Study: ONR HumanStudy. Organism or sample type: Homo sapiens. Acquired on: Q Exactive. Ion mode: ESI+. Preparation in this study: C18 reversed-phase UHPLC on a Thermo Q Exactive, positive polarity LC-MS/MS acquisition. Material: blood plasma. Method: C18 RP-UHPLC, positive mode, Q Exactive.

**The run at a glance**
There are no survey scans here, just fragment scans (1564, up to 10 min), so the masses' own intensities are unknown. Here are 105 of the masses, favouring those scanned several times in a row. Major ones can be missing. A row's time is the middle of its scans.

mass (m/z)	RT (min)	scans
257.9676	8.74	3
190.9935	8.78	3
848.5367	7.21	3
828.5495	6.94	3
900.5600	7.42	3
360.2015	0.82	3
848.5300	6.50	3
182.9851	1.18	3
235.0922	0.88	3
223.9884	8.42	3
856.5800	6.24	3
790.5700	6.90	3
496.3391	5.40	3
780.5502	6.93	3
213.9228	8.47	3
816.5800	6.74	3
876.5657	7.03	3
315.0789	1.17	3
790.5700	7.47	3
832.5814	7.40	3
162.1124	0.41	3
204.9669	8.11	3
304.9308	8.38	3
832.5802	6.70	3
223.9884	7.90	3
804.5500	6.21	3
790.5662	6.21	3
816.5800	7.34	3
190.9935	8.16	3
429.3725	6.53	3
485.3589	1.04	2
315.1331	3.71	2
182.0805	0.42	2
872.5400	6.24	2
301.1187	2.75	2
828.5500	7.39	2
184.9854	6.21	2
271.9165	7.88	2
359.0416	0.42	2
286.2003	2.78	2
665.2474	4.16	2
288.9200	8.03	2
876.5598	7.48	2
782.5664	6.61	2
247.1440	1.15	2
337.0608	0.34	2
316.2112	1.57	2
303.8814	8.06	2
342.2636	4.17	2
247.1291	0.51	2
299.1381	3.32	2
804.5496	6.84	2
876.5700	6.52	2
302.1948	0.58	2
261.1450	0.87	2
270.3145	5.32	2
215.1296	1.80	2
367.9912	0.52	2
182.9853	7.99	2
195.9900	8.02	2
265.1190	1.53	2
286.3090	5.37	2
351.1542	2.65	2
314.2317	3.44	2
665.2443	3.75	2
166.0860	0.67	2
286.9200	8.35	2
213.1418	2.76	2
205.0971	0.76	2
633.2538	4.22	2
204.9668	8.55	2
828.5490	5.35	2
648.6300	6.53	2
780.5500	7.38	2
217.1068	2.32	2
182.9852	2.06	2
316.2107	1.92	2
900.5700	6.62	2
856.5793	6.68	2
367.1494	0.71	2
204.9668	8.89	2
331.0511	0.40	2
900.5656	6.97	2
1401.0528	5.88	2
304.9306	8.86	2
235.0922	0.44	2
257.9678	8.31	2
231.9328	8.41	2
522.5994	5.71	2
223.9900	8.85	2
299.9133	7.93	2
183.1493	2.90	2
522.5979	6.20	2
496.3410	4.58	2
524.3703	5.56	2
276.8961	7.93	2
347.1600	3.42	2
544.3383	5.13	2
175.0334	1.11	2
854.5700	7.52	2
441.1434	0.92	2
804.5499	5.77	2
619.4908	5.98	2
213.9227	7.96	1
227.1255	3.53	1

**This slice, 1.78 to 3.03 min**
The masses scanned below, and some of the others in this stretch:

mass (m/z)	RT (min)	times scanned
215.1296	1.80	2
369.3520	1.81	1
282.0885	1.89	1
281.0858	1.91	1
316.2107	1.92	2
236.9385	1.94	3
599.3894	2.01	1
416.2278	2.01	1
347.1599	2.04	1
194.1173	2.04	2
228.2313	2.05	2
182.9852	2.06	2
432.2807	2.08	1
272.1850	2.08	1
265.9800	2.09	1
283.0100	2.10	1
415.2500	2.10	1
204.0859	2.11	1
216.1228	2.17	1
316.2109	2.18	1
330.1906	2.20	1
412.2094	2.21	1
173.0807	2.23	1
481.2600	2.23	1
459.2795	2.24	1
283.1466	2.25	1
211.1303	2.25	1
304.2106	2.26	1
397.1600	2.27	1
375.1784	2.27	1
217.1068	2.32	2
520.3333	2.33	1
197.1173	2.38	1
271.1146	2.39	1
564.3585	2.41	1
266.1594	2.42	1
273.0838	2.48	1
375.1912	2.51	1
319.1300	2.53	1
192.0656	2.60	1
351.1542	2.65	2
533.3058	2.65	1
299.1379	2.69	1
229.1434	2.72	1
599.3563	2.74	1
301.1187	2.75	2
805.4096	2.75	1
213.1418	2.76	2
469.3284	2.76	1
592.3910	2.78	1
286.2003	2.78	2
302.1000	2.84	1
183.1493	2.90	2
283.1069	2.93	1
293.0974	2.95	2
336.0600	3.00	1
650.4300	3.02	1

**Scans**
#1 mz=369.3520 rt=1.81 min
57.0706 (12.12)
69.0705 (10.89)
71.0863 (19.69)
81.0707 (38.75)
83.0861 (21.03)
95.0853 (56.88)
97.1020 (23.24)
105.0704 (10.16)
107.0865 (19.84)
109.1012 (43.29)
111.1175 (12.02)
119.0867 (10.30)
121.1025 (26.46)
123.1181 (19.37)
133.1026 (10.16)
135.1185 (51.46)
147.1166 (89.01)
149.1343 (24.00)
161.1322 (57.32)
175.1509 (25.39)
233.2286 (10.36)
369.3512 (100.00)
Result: The ion is C27H45+.
Peak assignments:
  m/z 57.0706 C4H9+
  m/z 69.0705 C5H9+
  m/z 71.0863 C5H11+
  m/z 81.0707 C6H9+
  m/z 83.0861 C6H11+
  m/z 95.0853 C7H11+
  m/z 97.1020 C7H13+
  m/z 105.0704 C8H9+
  m/z 109.1012 C8H13+
  m/z 111.1175 C8H15+
  m/z 147.1166 C11H15+
  m/z 161.1322 C12H17+
  m/z 369.3512 C27H45+ precursor

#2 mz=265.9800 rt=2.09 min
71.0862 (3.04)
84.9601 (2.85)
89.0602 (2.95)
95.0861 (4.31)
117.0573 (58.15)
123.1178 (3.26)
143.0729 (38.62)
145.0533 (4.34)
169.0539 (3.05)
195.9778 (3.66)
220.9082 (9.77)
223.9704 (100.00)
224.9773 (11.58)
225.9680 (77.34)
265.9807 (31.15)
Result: Ion formula probably C11H9BrNO2+.
Peak assignments:
  m/z 117.0573 C8H7N+•
  m/z 143.0729 C10H9N+•
  m/z 223.9704 C9H7BrNO+
  m/z 224.9773 C9H8BrNO+•
  m/z 265.9807 C11H9BrNO2+ precursor

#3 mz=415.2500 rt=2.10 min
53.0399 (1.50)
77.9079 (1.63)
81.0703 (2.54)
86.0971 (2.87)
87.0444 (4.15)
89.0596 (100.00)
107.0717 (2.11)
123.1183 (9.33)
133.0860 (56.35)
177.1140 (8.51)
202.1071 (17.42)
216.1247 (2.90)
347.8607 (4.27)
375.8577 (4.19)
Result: [M+H]+ of C18H38O10, probably Nonaethylene glycol, OCCOCCOCCOCCOCCOCCOCCOCCOCCO. Likely class: Organooxygen compounds.
Peak assignments:
  m/z 87.0444 C4H7O2+
  m/z 89.0596 C4H9O2+ (piece *CCOCCO)
  m/z 133.0860 C6H13O3+ (piece *CCOCCOCCO)
Candidates for C18H38O10 [M+H]+, with the chance of each:
  Nonaethylene glycol, OCCOCCOCCOCCOCCOCCOCCOCCOCCO 0.83
  none of these 0.17

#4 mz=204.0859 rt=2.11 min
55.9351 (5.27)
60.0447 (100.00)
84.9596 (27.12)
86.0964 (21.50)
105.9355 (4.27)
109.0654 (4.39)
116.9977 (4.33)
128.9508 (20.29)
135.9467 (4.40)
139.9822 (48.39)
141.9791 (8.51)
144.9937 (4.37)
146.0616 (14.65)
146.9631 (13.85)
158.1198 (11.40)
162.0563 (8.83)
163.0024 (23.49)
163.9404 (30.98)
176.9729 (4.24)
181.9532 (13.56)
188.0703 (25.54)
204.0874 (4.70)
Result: Ion formula probably C8H14NO5+. A better scan would help confirm this. Some main peaks are unassigned, so the spectrum may be mixed.

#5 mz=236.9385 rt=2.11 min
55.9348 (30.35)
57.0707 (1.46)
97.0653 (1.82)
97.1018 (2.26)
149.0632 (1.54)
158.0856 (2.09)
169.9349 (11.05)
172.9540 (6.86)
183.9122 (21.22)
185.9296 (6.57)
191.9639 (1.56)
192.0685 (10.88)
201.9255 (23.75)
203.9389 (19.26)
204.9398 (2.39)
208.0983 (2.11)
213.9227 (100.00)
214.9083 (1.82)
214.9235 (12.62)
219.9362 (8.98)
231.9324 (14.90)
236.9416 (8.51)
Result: Reads as inorganic or metal-containing ion.

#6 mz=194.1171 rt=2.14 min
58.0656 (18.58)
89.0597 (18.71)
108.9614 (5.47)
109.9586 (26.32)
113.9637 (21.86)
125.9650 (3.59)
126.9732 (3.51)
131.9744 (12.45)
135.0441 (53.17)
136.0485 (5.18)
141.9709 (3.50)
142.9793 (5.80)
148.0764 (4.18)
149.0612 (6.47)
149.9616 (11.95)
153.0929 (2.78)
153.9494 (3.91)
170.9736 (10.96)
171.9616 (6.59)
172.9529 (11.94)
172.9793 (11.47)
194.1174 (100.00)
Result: Ion formula probably C11H16NO2+.

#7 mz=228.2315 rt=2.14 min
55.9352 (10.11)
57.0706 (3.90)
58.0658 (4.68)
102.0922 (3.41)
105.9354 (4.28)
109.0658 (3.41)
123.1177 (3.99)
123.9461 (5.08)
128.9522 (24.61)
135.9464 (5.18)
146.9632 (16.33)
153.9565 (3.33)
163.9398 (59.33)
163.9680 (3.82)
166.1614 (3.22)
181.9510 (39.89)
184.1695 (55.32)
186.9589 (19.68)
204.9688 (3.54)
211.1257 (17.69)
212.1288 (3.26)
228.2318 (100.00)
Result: Ion formula probably C14H30NO+. Some main peaks are unassigned, so the spectrum may be mixed.

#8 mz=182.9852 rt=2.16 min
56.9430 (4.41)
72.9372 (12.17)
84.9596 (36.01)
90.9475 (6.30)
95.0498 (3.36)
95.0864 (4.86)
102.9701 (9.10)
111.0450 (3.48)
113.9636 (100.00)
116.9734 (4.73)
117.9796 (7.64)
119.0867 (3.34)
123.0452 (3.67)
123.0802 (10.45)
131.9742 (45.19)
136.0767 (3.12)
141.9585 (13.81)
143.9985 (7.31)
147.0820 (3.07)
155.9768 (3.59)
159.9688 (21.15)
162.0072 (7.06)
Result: Reads as inorganic or metal-containing ion.

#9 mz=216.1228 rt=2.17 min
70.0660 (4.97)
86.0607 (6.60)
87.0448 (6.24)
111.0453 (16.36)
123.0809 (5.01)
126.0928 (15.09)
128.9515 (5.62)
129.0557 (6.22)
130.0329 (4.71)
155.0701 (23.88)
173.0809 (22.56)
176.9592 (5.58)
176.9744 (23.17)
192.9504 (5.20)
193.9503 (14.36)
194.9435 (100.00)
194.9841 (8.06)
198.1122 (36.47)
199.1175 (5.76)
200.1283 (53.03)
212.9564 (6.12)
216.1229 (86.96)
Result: Ion formula probably C10H18NO4+. A better scan would help confirm this.

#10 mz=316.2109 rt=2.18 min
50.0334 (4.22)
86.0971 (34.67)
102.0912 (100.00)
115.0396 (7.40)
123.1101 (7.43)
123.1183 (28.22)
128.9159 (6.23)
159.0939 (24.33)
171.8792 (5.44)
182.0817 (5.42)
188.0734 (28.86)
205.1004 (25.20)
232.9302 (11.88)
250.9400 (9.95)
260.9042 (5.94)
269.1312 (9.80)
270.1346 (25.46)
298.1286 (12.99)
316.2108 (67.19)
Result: The ion is C16H30NO5+. A better scan would help confirm this.

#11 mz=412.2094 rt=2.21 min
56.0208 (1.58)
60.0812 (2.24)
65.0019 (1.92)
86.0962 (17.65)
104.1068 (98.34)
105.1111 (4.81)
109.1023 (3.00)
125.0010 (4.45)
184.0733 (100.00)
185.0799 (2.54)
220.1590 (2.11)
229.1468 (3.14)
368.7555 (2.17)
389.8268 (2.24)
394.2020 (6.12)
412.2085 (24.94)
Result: A weak lead: LPC 9:1;O, C17H34NO8P, [M+H]+.
Peak assignments:
  m/z 86.0962 C5H12N+
  m/z 104.1068 C5H14NO+
  m/z 184.0733 C5H15NO4P+
  m/z 412.2085 C17H35NO8P+ precursor

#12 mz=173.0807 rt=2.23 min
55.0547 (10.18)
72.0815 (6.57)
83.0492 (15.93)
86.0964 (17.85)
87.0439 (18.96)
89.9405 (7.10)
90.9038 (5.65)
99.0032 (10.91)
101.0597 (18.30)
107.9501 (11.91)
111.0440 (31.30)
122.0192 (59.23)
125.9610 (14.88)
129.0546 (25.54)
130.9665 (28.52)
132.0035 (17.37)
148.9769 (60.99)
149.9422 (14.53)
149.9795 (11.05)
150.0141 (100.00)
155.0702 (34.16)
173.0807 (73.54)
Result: Neutral losses: H2O to 155.0702. Low-mass fragments fit 87.0439 C4H7O2+, 55.0547 C4H7+. No confident formula. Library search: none.

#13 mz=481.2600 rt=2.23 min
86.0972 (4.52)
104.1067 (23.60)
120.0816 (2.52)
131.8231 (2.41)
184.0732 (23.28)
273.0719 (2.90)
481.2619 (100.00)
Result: Low-mass fragments fit 120.0816 C8H10N+, 104.1067 C5H14NO+, 86.0972 C5H12N+. No confident formula. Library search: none.

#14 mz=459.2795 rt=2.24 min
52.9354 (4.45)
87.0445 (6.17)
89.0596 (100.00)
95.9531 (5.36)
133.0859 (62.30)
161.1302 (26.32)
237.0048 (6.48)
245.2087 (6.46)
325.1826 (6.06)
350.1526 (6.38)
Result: [M+H]+ of C20H42O11, probably decaethylene glycol, OCCOCCOCCOCCOCCOCCOCCOCCOCCOCCO. Likely class: Organooxygen compounds.
Peak assignments:
  m/z 87.0445 C4H7O2+
  m/z 89.0596 C4H9O2+ (piece *CCOCCO)
  m/z 133.0859 C6H13O3+ (piece *CCOCCOCCO)
Candidates for C20H42O11 [M+H]+, with the chance of each:
  decaethylene glycol, OCCOCCOCCOCCOCCOCCOCCOCCOCCOCCO 0.87
  none of these 0.13

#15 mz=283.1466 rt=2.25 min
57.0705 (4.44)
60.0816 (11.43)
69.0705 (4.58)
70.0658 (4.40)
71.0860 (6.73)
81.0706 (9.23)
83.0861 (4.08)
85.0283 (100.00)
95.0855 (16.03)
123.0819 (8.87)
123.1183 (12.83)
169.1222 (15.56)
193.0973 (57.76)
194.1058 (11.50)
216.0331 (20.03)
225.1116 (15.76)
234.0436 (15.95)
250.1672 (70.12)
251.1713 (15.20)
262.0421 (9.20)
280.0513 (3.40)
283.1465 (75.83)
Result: Low-mass fragments fit 95.0855 C7H11+, 85.0283 C4H5O2+, 81.0706 C6H9+, 71.0860 C5H11+, 60.0816 C3H10N+. Tentative formulas, best first: C14H23N2O2S+ 0.29. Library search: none.

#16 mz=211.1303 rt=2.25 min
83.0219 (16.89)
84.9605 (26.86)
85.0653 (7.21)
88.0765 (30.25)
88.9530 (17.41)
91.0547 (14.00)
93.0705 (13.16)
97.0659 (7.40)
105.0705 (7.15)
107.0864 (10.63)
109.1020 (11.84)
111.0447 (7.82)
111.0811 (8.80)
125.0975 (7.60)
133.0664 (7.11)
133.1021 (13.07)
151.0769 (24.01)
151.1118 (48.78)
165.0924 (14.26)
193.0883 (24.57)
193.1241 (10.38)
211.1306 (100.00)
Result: Low-mass fragments fit 88.0765 C4H10NO+, 85.0653 C5H9O+. No confident formula. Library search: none.

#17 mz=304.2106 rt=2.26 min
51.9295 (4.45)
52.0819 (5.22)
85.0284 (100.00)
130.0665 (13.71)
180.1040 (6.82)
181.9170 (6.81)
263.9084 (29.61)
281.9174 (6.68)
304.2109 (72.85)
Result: The ion is C15H30NO5+. A better scan would help confirm this.
Peak assignments:
  m/z 85.0284 C4H5O2+
  m/z 304.2109 C15H30NO5+ precursor

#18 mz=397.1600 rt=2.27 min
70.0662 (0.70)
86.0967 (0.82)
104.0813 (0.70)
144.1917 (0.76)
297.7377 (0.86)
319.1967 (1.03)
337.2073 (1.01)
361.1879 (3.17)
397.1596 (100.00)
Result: Low-mass fragments fit 104.0813 C3H10N3O+, 86.0967 C5H12N+. No confident formula. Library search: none.

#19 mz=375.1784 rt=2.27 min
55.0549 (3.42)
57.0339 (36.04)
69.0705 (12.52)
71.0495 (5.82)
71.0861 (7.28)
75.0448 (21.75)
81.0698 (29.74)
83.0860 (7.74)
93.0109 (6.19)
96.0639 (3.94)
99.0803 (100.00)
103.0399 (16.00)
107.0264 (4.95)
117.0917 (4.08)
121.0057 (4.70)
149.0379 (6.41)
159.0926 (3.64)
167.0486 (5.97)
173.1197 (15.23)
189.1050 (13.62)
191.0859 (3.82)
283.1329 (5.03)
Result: Low-mass fragments fit 103.0399 C4H7O3+, 83.0860 C6H11+, 81.0698 C6H9+, 75.0448 C3H7O2+, 71.0861 C5H11+, 71.0495 C4H7O+, 69.0705 C5H9+, 57.0339 C3H5O+. No confident formula. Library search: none.

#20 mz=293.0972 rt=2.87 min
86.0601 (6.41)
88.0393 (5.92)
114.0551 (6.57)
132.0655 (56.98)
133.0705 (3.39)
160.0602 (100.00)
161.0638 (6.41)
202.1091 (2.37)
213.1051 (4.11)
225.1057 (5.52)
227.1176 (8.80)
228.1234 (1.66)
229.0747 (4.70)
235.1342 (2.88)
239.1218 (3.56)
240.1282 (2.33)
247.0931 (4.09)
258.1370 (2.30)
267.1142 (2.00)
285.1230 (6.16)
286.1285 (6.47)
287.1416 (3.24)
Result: [M+H]+ of C10H16N2O8, probably EDTA, O=C(O)CN(CCN(CC(=O)O)CC(=O)O)CC(=O)O. A better scan would help confirm this.
Peak assignments:
  m/z 86.0601 C4H8NO+
  m/z 88.0393 C3H6NO2+
  m/z 114.0551 C5H8NO2+
  m/z 132.0655 C5H10NO3+
  m/z 160.0602 C6H10NO4+ (piece *CCN(CC(=O)O)CC(=O)O)
  m/z 247.0931 C9H15N2O6+
Candidates for C10H16N2O8 [M+H]+, with the chance of each:
  EDTA, O=C(O)CN(CCN(CC(=O)O)CC(=O)O)CC(=O)O 0.88
  none of these 0.12

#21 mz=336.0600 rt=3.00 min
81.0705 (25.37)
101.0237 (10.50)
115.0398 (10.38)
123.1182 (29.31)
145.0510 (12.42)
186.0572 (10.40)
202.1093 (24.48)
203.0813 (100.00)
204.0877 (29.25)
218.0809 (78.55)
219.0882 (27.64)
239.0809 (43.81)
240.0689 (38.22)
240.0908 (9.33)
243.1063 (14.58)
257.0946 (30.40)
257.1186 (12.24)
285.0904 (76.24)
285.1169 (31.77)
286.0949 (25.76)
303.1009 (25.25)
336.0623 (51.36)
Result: Low-mass fragments fit 115.0398 C5H7O3+, 101.0237 C4H5O3+, 81.0705 C6H9+. No confident formula. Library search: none.

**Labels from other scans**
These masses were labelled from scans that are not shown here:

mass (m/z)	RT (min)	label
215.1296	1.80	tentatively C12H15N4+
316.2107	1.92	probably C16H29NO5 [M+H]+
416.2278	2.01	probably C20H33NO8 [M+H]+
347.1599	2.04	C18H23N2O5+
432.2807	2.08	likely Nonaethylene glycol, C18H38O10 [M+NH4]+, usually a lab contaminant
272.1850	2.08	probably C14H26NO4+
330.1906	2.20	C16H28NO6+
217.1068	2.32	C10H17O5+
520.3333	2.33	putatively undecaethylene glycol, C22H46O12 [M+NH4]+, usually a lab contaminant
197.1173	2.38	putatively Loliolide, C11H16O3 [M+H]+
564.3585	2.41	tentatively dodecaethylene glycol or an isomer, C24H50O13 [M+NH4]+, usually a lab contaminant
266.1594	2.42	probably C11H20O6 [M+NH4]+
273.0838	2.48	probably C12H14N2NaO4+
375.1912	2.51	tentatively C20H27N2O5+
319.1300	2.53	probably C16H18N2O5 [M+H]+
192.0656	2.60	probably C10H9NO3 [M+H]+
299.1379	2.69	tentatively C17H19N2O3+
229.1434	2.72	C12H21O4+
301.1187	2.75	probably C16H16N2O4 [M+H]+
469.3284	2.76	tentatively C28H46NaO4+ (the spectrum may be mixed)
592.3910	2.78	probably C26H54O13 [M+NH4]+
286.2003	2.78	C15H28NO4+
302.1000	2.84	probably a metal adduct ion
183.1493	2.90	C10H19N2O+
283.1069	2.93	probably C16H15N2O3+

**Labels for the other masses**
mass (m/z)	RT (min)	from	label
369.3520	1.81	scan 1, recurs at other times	C27H45+ (perhaps background, or a peak's tail)
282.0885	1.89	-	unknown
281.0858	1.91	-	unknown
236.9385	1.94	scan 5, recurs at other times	probably an inorganic or metal-containing ion (perhaps background, or a peak's tail)
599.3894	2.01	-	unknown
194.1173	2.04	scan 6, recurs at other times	tentatively C11H16NO2+ (perhaps background, or a peak's tail)
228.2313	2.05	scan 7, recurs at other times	tentatively C14H30NO+ (the spectrum may be mixed) (perhaps background, or a peak's tail)
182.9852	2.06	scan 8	probably an inorganic or metal-containing ion
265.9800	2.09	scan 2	tentatively C11H9BrNO2+
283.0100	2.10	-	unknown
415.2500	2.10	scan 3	likely Nonaethylene glycol, C18H38O10 [M+H]+, usually a lab contaminant
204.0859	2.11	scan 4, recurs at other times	tentatively C8H14NO5+ (the spectrum may be mixed) (perhaps background, or a peak's tail)
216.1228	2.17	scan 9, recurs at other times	tentatively C10H18NO4+ (perhaps background, or a peak's tail)
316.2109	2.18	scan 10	probably C16H30NO5+
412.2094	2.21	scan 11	tentatively LPC 9:1;O, C17H34NO8P [M+H]+
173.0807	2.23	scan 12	unknown
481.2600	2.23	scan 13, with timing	probably [M+Na]+ of the molecule that gives 459.2795 (likely decaethylene glycol), usually a lab contaminant
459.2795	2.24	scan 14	likely decaethylene glycol, C20H42O11 [M+H]+, usually a lab contaminant
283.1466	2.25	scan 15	unknown
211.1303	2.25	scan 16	unknown
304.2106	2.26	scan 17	probably C15H30NO5+
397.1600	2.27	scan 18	unknown
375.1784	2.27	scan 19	unknown
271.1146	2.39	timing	probably [M+Na]+ of the molecule that gives 266.1594 (C11H20O6)
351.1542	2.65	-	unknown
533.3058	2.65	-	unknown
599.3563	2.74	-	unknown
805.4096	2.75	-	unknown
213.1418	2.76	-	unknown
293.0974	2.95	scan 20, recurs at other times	likely EDTA, C10H16N2O8 [M+H]+, usually a lab contaminant (perhaps background, or a peak's tail)
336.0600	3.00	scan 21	unknown
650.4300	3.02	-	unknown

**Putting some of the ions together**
- At 2.24 min, 2 masses probably come from one molecule, likely decaethylene glycol (C20H42O11), usually a lab contaminant: 459.2795 [M+H]+ and 481.2600 [M+Na]+.
- At 2.42 min, 2 masses probably come from one molecule, C11H20O6: 266.1594 [M+NH4]+ and 271.1146 [M+Na]+.